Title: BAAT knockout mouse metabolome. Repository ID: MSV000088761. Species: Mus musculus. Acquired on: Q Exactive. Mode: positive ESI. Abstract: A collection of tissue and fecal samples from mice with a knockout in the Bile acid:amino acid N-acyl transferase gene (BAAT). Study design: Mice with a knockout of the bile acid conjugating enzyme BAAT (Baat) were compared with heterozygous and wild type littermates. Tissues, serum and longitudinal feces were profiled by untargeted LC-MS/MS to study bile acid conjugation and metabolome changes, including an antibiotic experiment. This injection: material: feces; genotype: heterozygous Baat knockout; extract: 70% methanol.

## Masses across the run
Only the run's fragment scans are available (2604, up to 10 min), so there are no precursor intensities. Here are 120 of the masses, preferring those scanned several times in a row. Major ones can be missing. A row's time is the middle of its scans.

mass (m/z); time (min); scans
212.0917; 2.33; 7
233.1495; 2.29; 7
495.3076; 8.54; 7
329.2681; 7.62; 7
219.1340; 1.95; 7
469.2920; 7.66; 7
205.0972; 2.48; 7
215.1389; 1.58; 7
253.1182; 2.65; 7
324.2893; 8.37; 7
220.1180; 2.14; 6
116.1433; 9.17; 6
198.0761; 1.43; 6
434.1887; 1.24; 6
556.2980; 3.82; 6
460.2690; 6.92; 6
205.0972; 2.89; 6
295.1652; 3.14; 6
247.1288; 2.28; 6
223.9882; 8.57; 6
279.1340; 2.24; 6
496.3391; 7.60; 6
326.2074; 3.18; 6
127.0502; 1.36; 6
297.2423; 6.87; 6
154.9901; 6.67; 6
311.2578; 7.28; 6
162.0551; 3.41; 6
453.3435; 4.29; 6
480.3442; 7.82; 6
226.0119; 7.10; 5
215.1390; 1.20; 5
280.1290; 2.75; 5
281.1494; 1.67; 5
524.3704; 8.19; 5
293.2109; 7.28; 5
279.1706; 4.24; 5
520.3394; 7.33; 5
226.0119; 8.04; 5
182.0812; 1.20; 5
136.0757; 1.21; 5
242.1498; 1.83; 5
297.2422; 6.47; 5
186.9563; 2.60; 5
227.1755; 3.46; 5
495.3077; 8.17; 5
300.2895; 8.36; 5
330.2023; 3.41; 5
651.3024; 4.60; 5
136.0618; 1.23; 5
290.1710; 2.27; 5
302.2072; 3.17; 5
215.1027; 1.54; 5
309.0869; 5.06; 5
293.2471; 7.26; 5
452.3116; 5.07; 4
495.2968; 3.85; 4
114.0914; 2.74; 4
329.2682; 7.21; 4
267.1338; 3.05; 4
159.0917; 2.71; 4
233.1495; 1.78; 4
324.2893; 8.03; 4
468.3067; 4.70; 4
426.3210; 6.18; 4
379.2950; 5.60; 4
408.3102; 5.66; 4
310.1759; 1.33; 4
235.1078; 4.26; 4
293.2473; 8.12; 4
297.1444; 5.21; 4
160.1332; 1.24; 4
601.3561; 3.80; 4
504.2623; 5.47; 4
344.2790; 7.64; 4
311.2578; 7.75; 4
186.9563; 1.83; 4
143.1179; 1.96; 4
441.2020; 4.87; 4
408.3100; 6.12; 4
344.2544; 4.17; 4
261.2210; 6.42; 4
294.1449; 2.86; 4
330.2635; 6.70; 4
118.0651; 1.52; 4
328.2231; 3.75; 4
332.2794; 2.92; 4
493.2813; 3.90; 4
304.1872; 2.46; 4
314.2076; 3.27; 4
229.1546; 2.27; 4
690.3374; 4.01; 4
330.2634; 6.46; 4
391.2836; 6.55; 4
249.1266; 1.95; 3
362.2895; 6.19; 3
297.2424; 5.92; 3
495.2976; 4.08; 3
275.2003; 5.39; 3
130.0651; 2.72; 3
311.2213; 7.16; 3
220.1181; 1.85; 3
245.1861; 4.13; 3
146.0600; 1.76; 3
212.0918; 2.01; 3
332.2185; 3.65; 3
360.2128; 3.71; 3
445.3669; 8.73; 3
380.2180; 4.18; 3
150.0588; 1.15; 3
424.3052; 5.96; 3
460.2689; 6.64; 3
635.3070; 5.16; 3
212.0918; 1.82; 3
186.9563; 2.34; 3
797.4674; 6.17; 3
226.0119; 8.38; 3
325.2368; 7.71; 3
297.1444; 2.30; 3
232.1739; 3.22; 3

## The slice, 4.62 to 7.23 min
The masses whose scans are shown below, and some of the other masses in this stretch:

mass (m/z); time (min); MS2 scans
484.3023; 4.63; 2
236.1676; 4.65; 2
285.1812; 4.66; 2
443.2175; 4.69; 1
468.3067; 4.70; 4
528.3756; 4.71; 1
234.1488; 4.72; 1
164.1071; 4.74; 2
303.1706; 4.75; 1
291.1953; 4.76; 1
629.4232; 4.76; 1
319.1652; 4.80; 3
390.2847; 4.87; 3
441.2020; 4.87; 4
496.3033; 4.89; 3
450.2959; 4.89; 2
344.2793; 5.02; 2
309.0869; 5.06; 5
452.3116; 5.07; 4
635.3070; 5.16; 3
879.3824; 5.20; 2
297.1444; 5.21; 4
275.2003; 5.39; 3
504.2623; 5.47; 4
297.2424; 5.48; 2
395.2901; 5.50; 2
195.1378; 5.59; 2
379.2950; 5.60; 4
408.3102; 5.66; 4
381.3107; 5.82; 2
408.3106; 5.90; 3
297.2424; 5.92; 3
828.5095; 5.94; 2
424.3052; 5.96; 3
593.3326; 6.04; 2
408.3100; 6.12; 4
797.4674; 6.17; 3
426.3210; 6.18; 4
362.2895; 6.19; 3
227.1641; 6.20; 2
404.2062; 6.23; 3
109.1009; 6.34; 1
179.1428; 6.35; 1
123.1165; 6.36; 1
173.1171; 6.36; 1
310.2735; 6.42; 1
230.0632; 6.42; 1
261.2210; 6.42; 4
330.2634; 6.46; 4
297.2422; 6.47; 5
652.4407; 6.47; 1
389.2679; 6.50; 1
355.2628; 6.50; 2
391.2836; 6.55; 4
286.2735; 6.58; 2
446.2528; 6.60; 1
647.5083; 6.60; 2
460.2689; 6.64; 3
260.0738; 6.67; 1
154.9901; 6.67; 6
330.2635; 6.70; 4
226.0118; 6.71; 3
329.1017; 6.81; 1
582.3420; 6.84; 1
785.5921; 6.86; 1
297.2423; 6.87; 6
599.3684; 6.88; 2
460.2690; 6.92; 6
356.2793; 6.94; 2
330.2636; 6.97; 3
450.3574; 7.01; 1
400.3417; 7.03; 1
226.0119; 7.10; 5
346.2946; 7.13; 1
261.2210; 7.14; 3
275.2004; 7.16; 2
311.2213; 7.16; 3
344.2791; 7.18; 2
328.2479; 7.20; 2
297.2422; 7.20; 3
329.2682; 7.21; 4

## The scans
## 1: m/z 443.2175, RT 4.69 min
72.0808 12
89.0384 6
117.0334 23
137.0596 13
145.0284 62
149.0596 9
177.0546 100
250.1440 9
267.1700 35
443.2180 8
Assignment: Ion formula C24H31N2O6+; adduct and structure open. Confidence 1.00. Class: Cinnamic acids and derivatives.
Peaks: 72.0808 C4H10N+; 89.0384 C7H5+; 117.0334 C8H5O+; 137.0596 C8H9O2+; 145.0284 C9H5O2+; 149.0596 C9H9O2+; 177.0546 C10H9O3+; 250.1440 C14H20NO3+; 267.1700 C14H23N2O3+; 443.2180 C24H31N2O6+ precursor

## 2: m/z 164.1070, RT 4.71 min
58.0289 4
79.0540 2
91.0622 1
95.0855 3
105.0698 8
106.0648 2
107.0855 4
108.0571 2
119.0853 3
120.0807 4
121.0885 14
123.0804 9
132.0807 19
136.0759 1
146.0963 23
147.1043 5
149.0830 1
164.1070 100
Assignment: Ion formula C10H14NO+; adduct and structure open. Confidence 1.00. Class: Benzene and substituted derivatives.
Peaks: 58.0289 C2H4NO+; 79.0540 C6H7+; 95.0855 C7H11+; 105.0698 C8H9+; 106.0648 C7H8N+; 107.0855 C8H11+; 119.0853 C9H11+; 120.0807 C8H10N+; 121.0885 C8H11N+•; 123.0804 C8H11O+; 132.0807 C9H10N+; 136.0759 C8H10NO+; 146.0963 C10H12N+; 147.1043 C10H13N+•; 164.1070 C10H14NO+ precursor

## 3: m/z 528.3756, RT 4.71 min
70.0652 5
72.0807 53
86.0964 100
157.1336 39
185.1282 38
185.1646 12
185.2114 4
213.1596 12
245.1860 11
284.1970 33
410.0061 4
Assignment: Likely formula C26H49N5O6 ([M+H]+, ion C26H50N5O6+). Confidence 1.00. Class: Carboxylic acids and derivatives.
Peaks: 70.0652 C4H8N+; 72.0807 C4H10N+; 86.0964 C5H12N+; 157.1336 C8H17N2O+; 185.1282 C9H17N2O2+; 185.1646 C10H21N2O+; 213.1596 C11H21N2O2+; 245.1860 C12H25N2O3+; 284.1970 C14H26N3O3+

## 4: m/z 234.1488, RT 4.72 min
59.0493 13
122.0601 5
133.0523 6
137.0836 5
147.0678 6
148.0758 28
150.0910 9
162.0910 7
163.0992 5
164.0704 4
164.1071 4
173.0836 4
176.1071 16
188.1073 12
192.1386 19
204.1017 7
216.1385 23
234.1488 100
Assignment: Ion formula C14H20NO2+; adduct and structure open. Confidence 0.97.
Peaks: 59.0493 C3H7O+; 122.0601 C7H8NO+; 133.0523 C8H7NO+•; 137.0836 C8H11NO+•; 147.0678 C9H9NO+•; 148.0758 C9H10NO+; 150.0910 C9H12NO+; 162.0910 C10H12NO+; 163.0992 C10H13NO+•; 164.0704 C9H10NO2+; 164.1071 C10H14NO+; 173.0836 C11H11NO+•; 176.1071 C11H14NO+; 188.1073 C12H14NO+; 192.1386 C12H18NO+; 204.1017 C12H14NO2+; 216.1385 C14H18NO+; 234.1488 C14H20NO2+ precursor

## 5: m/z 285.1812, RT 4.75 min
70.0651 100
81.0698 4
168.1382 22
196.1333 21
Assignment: Likely formula C14H24N2O4 ([M+H]+, ion C14H25N2O4+). Confidence 0.90. Class: Carboxylic acids and derivatives.
Possible structures for C14H24N2O4 [M+H]+ (probability): CC(C)CCC(=O)NC(C)C(=O)N1CCCC1C(=O)O (in silico) (0.10); CC(C)CCC(=O)N1CCCC1C(=O)NC(C)C(=O)O (in silico) (0.05); not listed (0.85)
Peaks: 70.0651 C4H8N+; 81.0698 C6H9+; 168.1382 C10H18NO+; 196.1333 C11H18NO2+

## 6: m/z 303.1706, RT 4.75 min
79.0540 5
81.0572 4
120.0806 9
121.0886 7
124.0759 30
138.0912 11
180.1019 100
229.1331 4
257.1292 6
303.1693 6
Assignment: Ion formula C17H23N2O3+; adduct and structure open. Confidence 0.99.
Peaks: 79.0540 C6H7+; 120.0806 C8H10N+; 124.0759 C7H10NO+; 138.0912 C8H12NO+; 180.1019 C10H14NO2+; 229.1331 C14H17N2O+; 303.1693 C17H23N2O3+ precursor

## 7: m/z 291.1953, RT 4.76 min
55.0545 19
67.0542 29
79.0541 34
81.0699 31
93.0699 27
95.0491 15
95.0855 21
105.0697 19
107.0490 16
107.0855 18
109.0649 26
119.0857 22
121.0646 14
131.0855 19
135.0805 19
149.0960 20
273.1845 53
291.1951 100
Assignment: Ion formula C18H27O3+; adduct and structure open. Confidence 1.00.
Peaks: 55.0545 C4H7+; 67.0542 C5H7+; 79.0541 C6H7+; 81.0699 C6H9+; 93.0699 C7H9+; 95.0491 C6H7O+; 95.0855 C7H11+; 105.0697 C8H9+; 107.0490 C7H7O+; 107.0855 C8H11+; 109.0649 C7H9O+; 119.0857 C9H11+; 121.0646 C8H9O+; 131.0855 C10H11+; 135.0805 C9H11O+; 149.0960 C10H13O+; 273.1845 C18H25O2+; 291.1951 C18H27O3+ precursor

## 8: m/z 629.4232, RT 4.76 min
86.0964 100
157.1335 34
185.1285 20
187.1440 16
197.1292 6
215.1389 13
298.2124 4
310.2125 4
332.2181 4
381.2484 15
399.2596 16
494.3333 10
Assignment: Likely formula C30H56N6O8 ([M+H]+, ion C30H57N6O8+). Confidence 0.99.
Peaks: 86.0964 C5H12N+; 157.1335 C8H17N2O+; 185.1285 C9H17N2O2+; 187.1440 C9H19N2O2+; 197.1292 C10H17N2O2+; 215.1389 C10H19N2O3+; 298.2124 C15H28N3O3+; 310.2125 C16H28N3O3+; 332.2181 C15H30N3O5+; 399.2596 C19H35N4O5+; 494.3333 C25H44N5O5+

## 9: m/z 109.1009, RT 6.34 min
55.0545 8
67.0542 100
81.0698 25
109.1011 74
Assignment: Ion formula C8H13+; adduct and structure open. Confidence 1.00.
Peaks: 55.0545 C4H7+; 67.0542 C5H7+; 81.0698 C6H9+; 109.1011 C8H13+ precursor

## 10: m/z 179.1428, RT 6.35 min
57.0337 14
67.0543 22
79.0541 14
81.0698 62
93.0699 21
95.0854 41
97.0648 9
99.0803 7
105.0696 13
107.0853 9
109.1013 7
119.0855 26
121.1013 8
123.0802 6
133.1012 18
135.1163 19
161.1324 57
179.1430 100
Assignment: Ion formula C12H19O+; adduct and structure open. Confidence 1.00.
Peaks: 57.0337 C3H5O+; 67.0543 C5H7+; 79.0541 C6H7+; 81.0698 C6H9+; 93.0699 C7H9+; 95.0854 C7H11+; 97.0648 C6H9O+; 99.0803 C6H11O+; 105.0696 C8H9+; 107.0853 C8H11+; 109.1013 C8H13+; 119.0855 C9H11+; 121.1013 C9H13+; 123.0802 C8H11O+; 133.1012 C10H13+; 135.1163 C10H15+; 161.1324 C12H17+; 179.1430 C12H19O+ precursor

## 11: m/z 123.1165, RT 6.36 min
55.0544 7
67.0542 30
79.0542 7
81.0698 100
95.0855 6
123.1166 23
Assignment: Ion formula C9H15+; adduct and structure open. Confidence 1.00.
Peaks: 55.0544 C4H7+; 67.0542 C5H7+; 79.0542 C6H7+; 81.0698 C6H9+; 95.0855 C7H11+; 123.1166 C9H15+ precursor

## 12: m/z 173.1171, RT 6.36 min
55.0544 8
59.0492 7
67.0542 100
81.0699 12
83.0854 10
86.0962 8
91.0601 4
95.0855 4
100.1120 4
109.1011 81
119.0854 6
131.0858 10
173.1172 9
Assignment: Likely formula C9H16O3 ([M+H]+, ion C9H17O3+). Confidence 0.97.
Possible structures for C9H16O3 [M+H]+ (probability): FA 9:1+1O, O=CCCCCCCCC(=O)O (0.14); not listed (0.86)
Peaks: 55.0544 C4H7+; 59.0492 C3H7O+; 67.0542 C5H7+; 81.0699 C6H9+; 83.0854 C6H11+; 95.0855 C7H11+; 109.1011 C8H13+; 119.0854 C9H11+; 173.1172 C9H17O3+ precursor

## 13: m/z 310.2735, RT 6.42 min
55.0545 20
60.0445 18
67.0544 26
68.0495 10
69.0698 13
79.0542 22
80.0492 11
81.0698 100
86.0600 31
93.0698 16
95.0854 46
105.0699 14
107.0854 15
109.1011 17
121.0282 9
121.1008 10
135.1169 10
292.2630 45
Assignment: Ion formula C19H36NO2+; adduct and structure open. Confidence 1.00.
Peaks: 55.0545 C4H7+; 60.0445 C2H6NO+; 67.0544 C5H7+; 68.0495 C4H6N+; 69.0698 C5H9+; 79.0542 C6H7+; 80.0492 C5H6N+; 81.0698 C6H9+; 86.0600 C4H8NO+; 93.0698 C7H9+; 95.0854 C7H11+; 105.0699 C8H9+; 107.0854 C8H11+; 109.1011 C8H13+; 121.1008 C9H13+; 135.1169 C10H15+; 292.2630 C19H34NO+

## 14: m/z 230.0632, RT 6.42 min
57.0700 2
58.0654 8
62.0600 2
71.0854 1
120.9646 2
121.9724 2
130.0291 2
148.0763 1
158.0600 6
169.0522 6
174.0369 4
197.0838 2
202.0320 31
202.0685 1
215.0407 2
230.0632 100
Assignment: Tentative composition C13H12NOS+. Confidence 0.90.
Peaks: 148.0763 C9H10NO+; 158.0600 C10H8NO+; 169.0522 C11H7NO+•; 174.0369 C10H8NS+; 202.0320 C11H8NOS+; 202.0685 C12H12NS+; 230.0632 C13H12NOS+ precursor

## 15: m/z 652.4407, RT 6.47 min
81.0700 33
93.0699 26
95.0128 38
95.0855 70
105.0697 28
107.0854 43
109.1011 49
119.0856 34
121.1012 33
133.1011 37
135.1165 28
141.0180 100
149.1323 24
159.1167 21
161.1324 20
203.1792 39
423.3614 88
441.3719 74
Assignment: Likely formula C36H58O9 ([M+NH4]+, ion C36H62NO9+). Confidence 0.94.
Peaks: 81.0700 C6H9+; 93.0699 C7H9+; 95.0128 C5H3O2+; 95.0855 C7H11+; 105.0697 C8H9+; 107.0854 C8H11+; 109.1011 C8H13+; 119.0856 C9H11+; 121.1012 C9H13+; 133.1011 C10H13+; 135.1165 C10H15+; 141.0180 C6H5O4+; 149.1323 C11H17+; 159.1167 C12H15+; 161.1324 C12H17+; 203.1792 C15H23+; 423.3614 C30H47O+; 441.3719 C30H49O2+

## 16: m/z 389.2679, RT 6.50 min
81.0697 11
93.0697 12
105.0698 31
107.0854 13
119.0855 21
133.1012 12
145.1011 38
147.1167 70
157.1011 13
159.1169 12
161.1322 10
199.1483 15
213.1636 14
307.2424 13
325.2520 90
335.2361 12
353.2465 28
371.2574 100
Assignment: Ion formula C24H37O4+; adduct and structure open. Confidence 1.00.
Peaks: 81.0697 C6H9+; 93.0697 C7H9+; 105.0698 C8H9+; 107.0854 C8H11+; 119.0855 C9H11+; 133.1012 C10H13+; 145.1011 C11H13+; 147.1167 C11H15+; 157.1011 C12H13+; 159.1169 C12H15+; 161.1322 C12H17+; 199.1483 C15H19+; 213.1636 C16H21+; 307.2424 C23H31+; 325.2520 C23H33O+; 335.2361 C24H31O+; 353.2465 C24H33O2+; 371.2574 C24H35O3+

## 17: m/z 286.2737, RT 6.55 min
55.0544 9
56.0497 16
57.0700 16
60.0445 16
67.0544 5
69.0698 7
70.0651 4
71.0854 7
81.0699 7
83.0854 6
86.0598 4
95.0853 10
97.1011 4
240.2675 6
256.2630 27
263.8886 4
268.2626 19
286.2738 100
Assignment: Ion formula C17H36NO2+; adduct and structure open. Confidence 1.00. Class: Organooxygen compounds.
Peaks: 55.0544 C4H7+; 56.0497 C3H6N+; 57.0700 C4H9+; 60.0445 C2H6NO+; 67.0544 C5H7+; 69.0698 C5H9+; 70.0651 C4H8N+; 71.0854 C5H11+; 81.0699 C6H9+; 83.0854 C6H11+; 86.0598 C4H8NO+; 95.0853 C7H11+; 97.1011 C7H13+; 240.2675 C16H34N+; 256.2630 C16H34NO+; 268.2626 C17H34NO+; 286.2738 C17H36NO2+ precursor

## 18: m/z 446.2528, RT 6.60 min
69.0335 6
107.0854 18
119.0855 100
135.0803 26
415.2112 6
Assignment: Likely formula C25H32O6 ([M+NH4]+, ion C25H36NO6+). Confidence 0.90.
Possible structures for C25H32O6 [M+NH4]+ (probability): Cc1ccc(C2OC(C(O)CO)C3OC(c4ccc(C)c(C)c4)OC(C)C3O2)cc1C (0.13); Cc1ccc(C2OC3COC(c4ccc(C(C)C)cc4)OC3C(C(O)CO)O2)cc1C (0.09); Cc1ccc(C2OCC3OC(c4ccc(C(C)C)cc4)OC(C(O)CO)C3O2)cc1C (0.05); not listed (0.73)
Peaks: 69.0335 C4H5O+; 107.0854 C8H11+; 119.0855 C9H11+; 135.0803 C9H11O+; 415.2112 C24H31O6+

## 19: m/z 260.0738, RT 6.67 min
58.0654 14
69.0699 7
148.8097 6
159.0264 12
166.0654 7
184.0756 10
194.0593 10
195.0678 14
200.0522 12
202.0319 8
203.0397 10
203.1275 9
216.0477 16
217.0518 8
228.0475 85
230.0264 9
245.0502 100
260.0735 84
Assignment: Likely formula C14H13NO2S ([M+H]+, ion C14H14NO2S+). Confidence 0.97.
Possible structures for C14H13NO2S [M+H]+ (probability): COC(=O)C1=CSC(C)c2c1[nH]c1ccccc21 (0.07); 3,7-dimethoxy-10H-phenothiazine, COc1ccc2c(c1)Sc1cc(OC)ccc1N2 (0.06); not listed (0.87)
Peaks: 58.0654 C3H8N+; 69.0699 C5H9+; 159.0264 C10H7S+; 166.0654 C12H8N+; 184.0756 C12H10NO+; 194.0593 C13H8NO+; 195.0678 C13H9NO+•; 200.0522 C12H10NS+; 202.0319 C11H8NOS+; 203.0397 C11H9NOS+•; 216.0477 C12H10NOS+; 228.0475 C13H10NOS+; 230.0264 C12H8NO2S+; 245.0502 C13H11NO2S+•; 260.0735 C14H14NO2S+ precursor

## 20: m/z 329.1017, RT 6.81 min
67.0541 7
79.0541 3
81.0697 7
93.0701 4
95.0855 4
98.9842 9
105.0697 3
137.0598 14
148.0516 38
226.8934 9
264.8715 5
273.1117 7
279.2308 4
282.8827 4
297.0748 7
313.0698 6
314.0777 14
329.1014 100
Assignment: Likely formula C18H16O6 ([M+H]+, ion C18H17O6+). Confidence 0.98.
Peaks: 67.0541 C5H7+; 79.0541 C6H7+; 81.0697 C6H9+; 93.0701 C7H9+; 95.0855 C7H11+; 105.0697 C8H9+; 137.0598 C8H9O2+; 148.0516 C9H8O2+•; 273.1117 C16H17O4+; 297.0748 C17H13O5+; 313.0698 C17H13O6+; 314.0777 C17H14O6+•; 329.1014 C18H17O6+ precursor

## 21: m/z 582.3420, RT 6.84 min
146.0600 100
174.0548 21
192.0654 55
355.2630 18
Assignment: Likely formula C34H47NO7 ([M+H]+, ion C34H48NO7+). Confidence 0.98.
Possible structures for C34H47NO7 [M+H]+ (probability): CC(CCC(=O)O)C1CCC2C3C(O)CC4CC(OC(=O)CC5C(=O)Nc6ccccc65)CCC4(C)C3CC(O)C12C (in silico) (0.17); not listed (0.83)
Peaks: 146.0600 C9H8NO+; 174.0548 C10H8NO2+; 192.0654 C10H10NO3+; 355.2630 C24H35O2+

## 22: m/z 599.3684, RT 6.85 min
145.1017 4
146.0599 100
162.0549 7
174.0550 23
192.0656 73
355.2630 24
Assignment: Elutes with scan 21, and together they fit one molecule, C34H47NO7, as [M+H]+ there and [M+NH4]+ here. That would make the ion C34H51N2O7+.
Possible structures for C34H47NO7 [M+NH4]+ (probability): CC(CCC(=O)O)C1CCC2C3C(O)CC4CC(OC(=O)CC5C(=O)Nc6ccccc65)CCC4(C)C3CC(O)C12C (in silico) (0.15); not listed (0.85)
Peaks: 145.1017 C11H13+; 146.0599 C9H8NO+; 162.0549 C9H8NO2+; 174.0550 C10H8NO2+; 192.0656 C10H10NO3+; 355.2630 C24H35O2+

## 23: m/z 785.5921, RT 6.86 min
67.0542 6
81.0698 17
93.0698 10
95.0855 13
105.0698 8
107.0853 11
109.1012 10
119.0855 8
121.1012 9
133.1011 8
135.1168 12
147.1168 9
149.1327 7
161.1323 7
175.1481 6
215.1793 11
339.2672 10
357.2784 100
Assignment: Ion formula C48H81O8+; adduct and structure open. Confidence 1.00.
Peaks: 67.0542 C5H7+; 81.0698 C6H9+; 93.0698 C7H9+; 95.0855 C7H11+; 105.0698 C8H9+; 107.0853 C8H11+; 109.1012 C8H13+; 119.0855 C9H11+; 121.1012 C9H13+; 133.1011 C10H13+; 135.1168 C10H15+; 147.1168 C11H15+; 149.1327 C11H17+; 161.1323 C12H17+; 175.1481 C13H19+; 215.1793 C16H23+; 339.2672 C24H35O+; 357.2784 C24H37O2+

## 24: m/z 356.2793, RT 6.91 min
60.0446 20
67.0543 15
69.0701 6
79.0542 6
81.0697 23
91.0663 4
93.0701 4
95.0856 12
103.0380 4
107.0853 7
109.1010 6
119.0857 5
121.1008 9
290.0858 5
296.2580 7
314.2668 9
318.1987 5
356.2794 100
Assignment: Ion formula C20H38NO4+; adduct and structure open. Confidence 1.00.
Peaks: 60.0446 C2H6NO+; 67.0543 C5H7+; 69.0701 C5H9+; 79.0542 C6H7+; 81.0697 C6H9+; 93.0701 C7H9+; 95.0856 C7H11+; 103.0380 C4H7O3+; 107.0853 C8H11+; 109.1010 C8H13+; 119.0857 C9H11+; 121.1008 C9H13+; 296.2580 C18H34NO2+; 356.2794 C20H38NO4+ precursor

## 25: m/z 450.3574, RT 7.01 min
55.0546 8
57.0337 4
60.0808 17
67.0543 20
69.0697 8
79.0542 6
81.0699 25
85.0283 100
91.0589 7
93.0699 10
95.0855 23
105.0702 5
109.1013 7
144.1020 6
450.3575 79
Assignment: Ion formula C27H48NO4+; adduct and structure open. Confidence 1.00. Class: Fatty Acyls.
Peaks: 55.0546 C4H7+; 57.0337 C3H5O+; 60.0808 C3H10N+; 67.0543 C5H7+; 69.0697 C5H9+; 79.0542 C6H7+; 81.0699 C6H9+; 85.0283 C4H5O2+; 93.0699 C7H9+; 95.0855 C7H11+; 105.0702 C8H9+; 109.1013 C8H13+; 144.1020 C7H14NO2+; 450.3575 C27H48NO4+ precursor

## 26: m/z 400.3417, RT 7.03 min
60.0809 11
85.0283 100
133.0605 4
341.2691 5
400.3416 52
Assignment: Ion formula C23H46NO4+; adduct and structure open. Confidence 1.00. Class: Fatty Acyls.
Peaks: 60.0809 C3H10N+; 85.0283 C4H5O2+; 341.2691 C20H37O4+; 400.3416 C23H46NO4+ precursor

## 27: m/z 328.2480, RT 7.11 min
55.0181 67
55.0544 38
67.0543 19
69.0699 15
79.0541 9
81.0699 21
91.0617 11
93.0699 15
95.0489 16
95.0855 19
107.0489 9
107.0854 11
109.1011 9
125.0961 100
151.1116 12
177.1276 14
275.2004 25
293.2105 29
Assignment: Ion formula C18H34NO4+; adduct and structure open. Confidence 1.00.
Peaks: 55.0181 C3H3O+; 55.0544 C4H7+; 67.0543 C5H7+; 69.0699 C5H9+; 79.0541 C6H7+; 81.0699 C6H9+; 93.0699 C7H9+; 95.0489 C6H7O+; 95.0855 C7H11+; 107.0489 C7H7O+; 107.0854 C8H11+; 109.1011 C8H13+; 125.0961 C8H13O+; 151.1116 C10H15O+; 177.1276 C12H17O+; 275.2004 C18H27O2+; 293.2105 C18H29O3+

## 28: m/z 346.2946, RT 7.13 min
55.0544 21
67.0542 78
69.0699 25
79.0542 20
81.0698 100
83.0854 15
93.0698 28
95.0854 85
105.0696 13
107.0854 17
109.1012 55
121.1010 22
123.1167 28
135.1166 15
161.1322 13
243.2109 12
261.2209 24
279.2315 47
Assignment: Likely formula C19H36O4 ([M+NH4]+, ion C19H40NO4+). Confidence 0.94.
Peaks: 55.0544 C4H7+; 67.0542 C5H7+; 69.0699 C5H9+; 79.0542 C6H7+; 81.0698 C6H9+; 83.0854 C6H11+; 93.0698 C7H9+; 95.0854 C7H11+; 105.0696 C8H9+; 107.0854 C8H11+; 109.1012 C8H13+; 121.1010 C9H13+; 123.1167 C9H15+; 135.1166 C10H15+; 161.1322 C12H17+; 243.2109 C18H27+; 261.2209 C18H29O+; 279.2315 C18H31O2+

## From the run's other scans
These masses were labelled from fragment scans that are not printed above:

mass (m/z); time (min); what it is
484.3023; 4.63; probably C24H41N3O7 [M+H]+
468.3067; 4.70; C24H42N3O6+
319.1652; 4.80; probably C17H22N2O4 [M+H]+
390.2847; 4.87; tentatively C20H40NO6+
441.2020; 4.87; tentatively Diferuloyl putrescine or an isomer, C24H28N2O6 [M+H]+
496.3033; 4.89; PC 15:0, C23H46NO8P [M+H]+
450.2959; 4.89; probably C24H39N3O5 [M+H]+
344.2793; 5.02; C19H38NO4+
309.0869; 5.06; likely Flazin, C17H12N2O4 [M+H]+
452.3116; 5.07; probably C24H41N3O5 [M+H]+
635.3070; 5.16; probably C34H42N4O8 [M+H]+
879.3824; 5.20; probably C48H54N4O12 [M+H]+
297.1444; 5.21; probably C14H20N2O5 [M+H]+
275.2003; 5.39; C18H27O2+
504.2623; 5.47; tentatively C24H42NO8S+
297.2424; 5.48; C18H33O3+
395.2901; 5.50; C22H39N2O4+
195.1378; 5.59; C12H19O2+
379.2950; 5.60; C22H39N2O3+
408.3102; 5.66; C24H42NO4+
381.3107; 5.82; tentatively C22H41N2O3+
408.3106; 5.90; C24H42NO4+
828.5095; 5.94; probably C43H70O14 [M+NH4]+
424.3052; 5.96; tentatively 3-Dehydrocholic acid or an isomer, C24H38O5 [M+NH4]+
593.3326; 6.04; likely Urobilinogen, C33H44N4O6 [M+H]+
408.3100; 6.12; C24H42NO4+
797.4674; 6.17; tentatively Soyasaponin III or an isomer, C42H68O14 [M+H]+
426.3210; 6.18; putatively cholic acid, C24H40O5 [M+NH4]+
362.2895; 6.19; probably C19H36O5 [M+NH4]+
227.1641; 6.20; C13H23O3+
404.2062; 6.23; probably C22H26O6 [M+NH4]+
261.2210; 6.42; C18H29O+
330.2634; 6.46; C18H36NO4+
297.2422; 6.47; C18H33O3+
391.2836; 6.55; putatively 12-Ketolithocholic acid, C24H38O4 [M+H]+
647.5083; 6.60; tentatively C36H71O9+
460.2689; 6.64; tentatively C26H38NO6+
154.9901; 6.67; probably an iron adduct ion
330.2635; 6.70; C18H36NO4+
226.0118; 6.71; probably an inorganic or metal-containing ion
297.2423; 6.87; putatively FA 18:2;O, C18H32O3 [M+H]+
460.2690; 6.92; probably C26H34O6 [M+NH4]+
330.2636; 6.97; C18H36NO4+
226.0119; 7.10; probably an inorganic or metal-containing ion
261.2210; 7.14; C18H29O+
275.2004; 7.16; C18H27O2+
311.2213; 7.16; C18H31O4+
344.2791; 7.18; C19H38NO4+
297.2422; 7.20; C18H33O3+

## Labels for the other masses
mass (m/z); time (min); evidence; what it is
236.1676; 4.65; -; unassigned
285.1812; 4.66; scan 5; probably C14H24N2O4 [M+H]+
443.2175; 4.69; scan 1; C24H31N2O6+
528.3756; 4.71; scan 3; probably C26H49N5O6 [M+H]+
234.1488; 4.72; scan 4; C14H20NO2+
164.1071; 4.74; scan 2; C10H14NO+
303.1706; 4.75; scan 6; C17H23N2O3+
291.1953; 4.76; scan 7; C18H27O3+
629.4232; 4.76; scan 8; probably C30H56N6O8 [M+H]+
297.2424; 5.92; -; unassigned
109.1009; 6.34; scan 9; C8H13+
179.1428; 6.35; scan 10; C12H19O+
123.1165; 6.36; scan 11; C9H15+
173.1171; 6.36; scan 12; probably C9H16O3 [M+H]+
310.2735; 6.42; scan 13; C19H36NO2+
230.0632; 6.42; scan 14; tentatively C13H12NOS+
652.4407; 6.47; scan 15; probably C36H58O9 [M+NH4]+
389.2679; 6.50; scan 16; C24H37O4+
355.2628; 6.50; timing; probably [M+H-2H2O]+ of the molecule that gives 391.2836 (putatively 12-Ketolithocholic acid)
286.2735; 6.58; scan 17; C17H36NO2+
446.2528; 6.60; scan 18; probably C25H32O6 [M+NH4]+
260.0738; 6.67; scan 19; probably C14H13NO2S [M+H]+
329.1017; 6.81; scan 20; probably C18H16O6 [M+H]+
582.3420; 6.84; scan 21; probably C34H47NO7 [M+H]+
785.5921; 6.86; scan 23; C48H81O8+
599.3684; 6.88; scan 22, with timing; probably [M+NH4]+ of the molecule that gives 582.3420 (C34H47NO7)
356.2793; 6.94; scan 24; C20H38NO4+
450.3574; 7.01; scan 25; C27H48NO4+
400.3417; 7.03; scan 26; C23H46NO4+
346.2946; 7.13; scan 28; probably C19H36O4 [M+NH4]+
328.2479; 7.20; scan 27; C18H34NO4+
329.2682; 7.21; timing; probably [M+H]+ of the molecule that gives 346.2946 (C19H36O4)

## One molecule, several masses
- At 6.55 min, 2 masses probably come from one molecule, putatively 12-Ketolithocholic acid (C24H38O4): 391.2836 [M+H]+ and 355.2628 [M+H-2H2O]+.
- At 6.84 min, 2 masses probably come from one molecule, C34H47NO7: 582.3420 [M+H]+ and 599.3684 [M+NH4]+.
- At 7.13 min, 2 masses probably come from one molecule, C19H36O4: 346.2946 [M+NH4]+ and 329.2682 [M+H]+.